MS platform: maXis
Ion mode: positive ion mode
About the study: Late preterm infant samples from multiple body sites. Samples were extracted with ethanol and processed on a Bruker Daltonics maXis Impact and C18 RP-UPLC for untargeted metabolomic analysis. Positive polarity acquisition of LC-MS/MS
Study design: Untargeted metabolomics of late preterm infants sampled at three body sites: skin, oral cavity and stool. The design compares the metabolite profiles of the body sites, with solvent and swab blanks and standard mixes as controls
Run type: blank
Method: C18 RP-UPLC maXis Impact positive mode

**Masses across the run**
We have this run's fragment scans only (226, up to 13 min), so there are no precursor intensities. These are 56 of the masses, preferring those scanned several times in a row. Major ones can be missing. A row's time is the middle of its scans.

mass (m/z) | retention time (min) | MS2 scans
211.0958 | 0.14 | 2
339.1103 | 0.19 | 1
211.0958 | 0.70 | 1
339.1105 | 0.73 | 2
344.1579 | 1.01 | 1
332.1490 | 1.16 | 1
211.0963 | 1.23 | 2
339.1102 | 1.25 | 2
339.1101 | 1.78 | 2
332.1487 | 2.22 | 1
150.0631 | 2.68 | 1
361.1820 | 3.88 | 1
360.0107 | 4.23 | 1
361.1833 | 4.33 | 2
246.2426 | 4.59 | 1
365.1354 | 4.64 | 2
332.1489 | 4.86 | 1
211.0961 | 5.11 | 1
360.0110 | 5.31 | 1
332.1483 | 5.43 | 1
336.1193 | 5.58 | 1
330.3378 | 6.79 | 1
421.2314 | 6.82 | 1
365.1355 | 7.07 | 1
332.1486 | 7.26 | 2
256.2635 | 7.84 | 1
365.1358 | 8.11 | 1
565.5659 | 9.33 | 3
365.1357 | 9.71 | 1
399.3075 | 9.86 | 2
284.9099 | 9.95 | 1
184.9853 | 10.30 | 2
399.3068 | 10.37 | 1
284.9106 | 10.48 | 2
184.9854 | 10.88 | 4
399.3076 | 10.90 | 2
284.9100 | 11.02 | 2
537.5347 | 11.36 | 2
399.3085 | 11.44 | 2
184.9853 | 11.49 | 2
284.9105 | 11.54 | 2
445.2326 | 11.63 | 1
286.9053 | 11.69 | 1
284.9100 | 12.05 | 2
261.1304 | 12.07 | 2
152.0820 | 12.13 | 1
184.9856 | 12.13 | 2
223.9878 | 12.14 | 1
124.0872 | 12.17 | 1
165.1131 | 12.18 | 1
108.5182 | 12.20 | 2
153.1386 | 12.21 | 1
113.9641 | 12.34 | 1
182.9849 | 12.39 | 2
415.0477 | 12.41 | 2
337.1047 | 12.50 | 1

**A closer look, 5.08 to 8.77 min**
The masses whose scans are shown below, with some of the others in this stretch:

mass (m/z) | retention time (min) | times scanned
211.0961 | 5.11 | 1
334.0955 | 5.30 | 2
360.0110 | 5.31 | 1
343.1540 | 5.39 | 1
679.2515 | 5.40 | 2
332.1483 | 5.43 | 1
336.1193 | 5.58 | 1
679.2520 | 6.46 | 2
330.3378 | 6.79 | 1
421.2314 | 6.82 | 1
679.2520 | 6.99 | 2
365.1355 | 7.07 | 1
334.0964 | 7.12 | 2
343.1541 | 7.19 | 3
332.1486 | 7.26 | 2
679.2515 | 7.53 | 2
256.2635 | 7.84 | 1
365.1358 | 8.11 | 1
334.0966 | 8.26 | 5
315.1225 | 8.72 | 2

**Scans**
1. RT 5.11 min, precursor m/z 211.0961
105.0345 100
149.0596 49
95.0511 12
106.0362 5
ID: [M+H]+ of C11H14O4, probably 2-(2-Hydroxyethoxy)ethyl benzoate, O=C(OCCOCCO)c1ccccc1. Estimated probability 0.75. Class: Benzene and substituted derivatives.
Structure candidates for C11H14O4 [M+H]+, most likely first: 2-(2-Hydroxyethoxy)ethyl benzoate, O=C(OCCOCCO)c1ccccc1: 0.75 | none of these: 0.25
Peaks: 149.0596 = C9H9O2+ loss of C2H6O2 | 105.0345 = C7H5O+ benzoyl | 95.0511 = C6H7O+

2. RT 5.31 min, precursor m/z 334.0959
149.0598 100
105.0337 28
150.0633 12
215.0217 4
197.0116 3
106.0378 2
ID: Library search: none. No confident formula.

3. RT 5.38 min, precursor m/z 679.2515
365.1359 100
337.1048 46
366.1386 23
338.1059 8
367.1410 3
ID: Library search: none. Formula candidates: C40H39O10+, score 0.12.

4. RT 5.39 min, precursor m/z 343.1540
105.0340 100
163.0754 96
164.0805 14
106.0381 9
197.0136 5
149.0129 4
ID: Tentatively Di(propylene glycol) dibenzoate, CC(COCC(C)OC(=O)c1ccccc1)OC(=O)c1ccccc1 (C20H22O5, [M+H]+). Estimated probability 0.61. Class: Benzene and substituted derivatives.
Structure candidates for C20H22O5 [M+H]+, most likely first: Di(propylene glycol) dibenzoate, CC(COCC(C)OC(=O)c1ccccc1)OC(=O)c1ccccc1: 0.61 | 2-(2-benzoyloxypropoxy)propyl benzoate, CC(COC(=O)c1ccccc1)OCC(C)OC(=O)c1ccccc1: 0.11 | 3-(3-benzoyloxypropoxy)propyl benzoate, O=C(OCCCOCCCOC(=O)c1ccccc1)c1ccccc1: 0.10 | 2-(1-benzoyloxypropan-2-yloxy)propyl benzoate, CC(COC(=O)c1ccccc1)OC(C)COC(=O)c1ccccc1: 0.09 | none of these: 0.09
Peaks: 163.0754 = C10H11O2+ | 105.0340 = C7H5O+

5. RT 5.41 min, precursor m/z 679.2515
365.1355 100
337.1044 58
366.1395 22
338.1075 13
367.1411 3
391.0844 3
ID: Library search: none. Formula candidates: C40H39O10+, score 0.13.

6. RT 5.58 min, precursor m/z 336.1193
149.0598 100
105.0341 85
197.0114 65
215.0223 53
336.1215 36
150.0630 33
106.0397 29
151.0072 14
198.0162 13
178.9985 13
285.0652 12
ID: Tentative composition C18H19NNaO4+. Estimated probability 0.60.
Structure candidates for C18H19NO4 [M+Na]+, most likely first: Coumarin 314, CCOC(=O)c1cc2cc3c4c(c2oc1=O)CCCN4CCC3: 0.20 | none of these: 0.80
Peaks: 336.1215 = C18H19NNaO4+ (precursor) | 149.0598 = C9H9O2+ | 105.0341 = C7H5O+

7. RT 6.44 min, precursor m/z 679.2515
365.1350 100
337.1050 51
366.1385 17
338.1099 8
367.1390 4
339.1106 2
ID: C38H40NaO10+; most likely C19H20O5 as [2M+Na]+. No structure assigned. Another ion of the same compound would help confirm this. Estimated probability 0.77.

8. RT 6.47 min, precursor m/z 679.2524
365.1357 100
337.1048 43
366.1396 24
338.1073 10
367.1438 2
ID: Tentatively 2-(2-benzoyloxyethoxy)ethyl 4-methylbenzoate, Cc1ccc(C(=O)OCCOCCOC(=O)c2ccccc2)cc1 (C19H20O5, [2M+Na]+). Estimated probability 0.50. Class: Benzene and substituted derivatives. Another ion of the same compound would help confirm this.

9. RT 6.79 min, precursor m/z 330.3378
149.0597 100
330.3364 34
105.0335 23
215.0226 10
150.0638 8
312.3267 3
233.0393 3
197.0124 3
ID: Ion formula C20H44NO2+; adduct and structure open.

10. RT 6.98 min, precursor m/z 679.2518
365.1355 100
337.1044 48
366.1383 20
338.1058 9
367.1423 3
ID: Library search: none. Formula candidates: C40H39O10+, score 0.13.

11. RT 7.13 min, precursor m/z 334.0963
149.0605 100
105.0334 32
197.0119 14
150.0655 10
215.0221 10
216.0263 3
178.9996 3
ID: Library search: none. Formula candidates: C11H21NNaO7S+, score 0.13; C16H17ClN3O3+, score 0.12.

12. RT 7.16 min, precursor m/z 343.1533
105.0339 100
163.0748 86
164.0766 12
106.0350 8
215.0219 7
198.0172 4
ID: Tentatively Di(propylene glycol) dibenzoate, CC(COCC(C)OC(=O)c1ccccc1)OC(=O)c1ccccc1 (C20H22O5, [M+H]+). Estimated probability 0.60.
Structure candidates for C20H22O5 [M+H]+, most likely first: Di(propylene glycol) dibenzoate, CC(COCC(C)OC(=O)c1ccccc1)OC(=O)c1ccccc1: 0.60 | 2-(2-benzoyloxypropoxy)propyl benzoate, CC(COC(=O)c1ccccc1)OCC(C)OC(=O)c1ccccc1: 0.11 | 3-(3-benzoyloxypropoxy)propyl benzoate, O=C(OCCCOCCCOC(=O)c1ccccc1)c1ccccc1: 0.10 | 2-(1-benzoyloxypropan-2-yloxy)propyl benzoate, CC(COC(=O)c1ccccc1)OC(C)COC(=O)c1ccccc1: 0.09 | none of these: 0.10
Peaks: 163.0748 = C10H11O2+ | 105.0339 = C7H5O+

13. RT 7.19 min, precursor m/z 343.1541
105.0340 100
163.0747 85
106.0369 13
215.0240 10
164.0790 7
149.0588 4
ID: Tentatively Di(propylene glycol) dibenzoate, CC(COCC(C)OC(=O)c1ccccc1)OC(=O)c1ccccc1 (C20H22O5, [M+H]+). Estimated probability 0.60. Class: Benzene and substituted derivatives.
Structure candidates for C20H22O5 [M+H]+, most likely first: Di(propylene glycol) dibenzoate, CC(COCC(C)OC(=O)c1ccccc1)OC(=O)c1ccccc1: 0.60 | 2-(2-benzoyloxypropoxy)propyl benzoate, CC(COC(=O)c1ccccc1)OCC(C)OC(=O)c1ccccc1: 0.11 | 3-(3-benzoyloxypropoxy)propyl benzoate, O=C(OCCCOCCCOC(=O)c1ccccc1)c1ccccc1: 0.10 | 2-(1-benzoyloxypropan-2-yloxy)propyl benzoate, CC(COC(=O)c1ccccc1)OC(C)COC(=O)c1ccccc1: 0.09 | none of these: 0.10
Peaks: 163.0747 = C10H11O2+ | 105.0340 = C7H5O+

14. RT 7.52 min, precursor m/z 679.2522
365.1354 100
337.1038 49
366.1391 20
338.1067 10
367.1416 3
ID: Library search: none. Formula candidates: C40H39O10+, score 0.17.

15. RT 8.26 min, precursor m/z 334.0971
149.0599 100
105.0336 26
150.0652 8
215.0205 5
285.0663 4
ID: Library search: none. No confident formula.

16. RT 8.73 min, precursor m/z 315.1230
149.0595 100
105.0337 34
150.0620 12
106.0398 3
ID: [M+H]+ of C18H18O5; probably Diethylene glycol dibenzoate, O=C(OCCOCCOC(=O)c1ccccc1)c1ccccc1 or a near isomer. Estimated probability 0.89.
Structure candidates for C18H18O5 [M+H]+, most likely first: Diethylene glycol dibenzoate, O=C(OCCOCCOC(=O)c1ccccc1)c1ccccc1: 0.42 | none of these: 0.58
Peaks: 149.0595 = C9H9O2+ | 105.0337 = C7H5O+

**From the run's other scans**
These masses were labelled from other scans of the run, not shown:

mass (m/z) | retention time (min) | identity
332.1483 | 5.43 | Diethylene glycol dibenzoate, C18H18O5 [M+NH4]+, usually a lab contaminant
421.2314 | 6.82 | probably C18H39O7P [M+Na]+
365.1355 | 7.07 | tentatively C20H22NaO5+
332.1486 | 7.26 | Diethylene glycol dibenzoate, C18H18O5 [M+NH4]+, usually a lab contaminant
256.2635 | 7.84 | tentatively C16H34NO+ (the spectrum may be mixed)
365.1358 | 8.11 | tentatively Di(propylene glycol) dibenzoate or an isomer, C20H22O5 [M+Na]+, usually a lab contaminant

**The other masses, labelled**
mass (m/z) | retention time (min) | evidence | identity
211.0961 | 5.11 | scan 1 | likely 2-(2-Hydroxyethoxy)ethyl benzoate, C11H14O4 [M+H]+, usually a lab contaminant
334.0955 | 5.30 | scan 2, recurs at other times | unknown (perhaps background, or a peak's tail)
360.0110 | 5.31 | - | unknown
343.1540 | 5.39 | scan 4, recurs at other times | tentatively Di(propylene glycol) dibenzoate, C20H22O5 [M+H]+, usually a lab contaminant (perhaps background, or a peak's tail)
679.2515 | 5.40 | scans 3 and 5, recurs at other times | unknown (perhaps background, or a peak's tail)
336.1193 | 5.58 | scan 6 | tentatively C18H19NNaO4+
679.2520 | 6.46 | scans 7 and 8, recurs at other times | tentatively 2-(2-benzoyloxyethoxy)ethyl 4-methylbenzoate, C19H20O5 [2M+Na]+, usually a lab contaminant (perhaps background, or a peak's tail)
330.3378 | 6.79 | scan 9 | probably C20H44NO2+
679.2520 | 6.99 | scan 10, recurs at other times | unknown (perhaps background, or a peak's tail)
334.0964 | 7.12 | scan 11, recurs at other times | unknown (perhaps background, or a peak's tail)
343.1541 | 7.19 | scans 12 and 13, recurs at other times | tentatively Di(propylene glycol) dibenzoate, C20H22O5 [M+H]+, usually a lab contaminant (perhaps background, or a peak's tail)
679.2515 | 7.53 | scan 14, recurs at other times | unknown (perhaps background, or a peak's tail)
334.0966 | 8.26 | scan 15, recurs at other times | unknown (perhaps background, or a peak's tail)
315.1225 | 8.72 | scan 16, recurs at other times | likely Diethylene glycol dibenzoate or an isomer, C18H18O5 [M+H]+, usually a lab contaminant (perhaps background, or a peak's tail)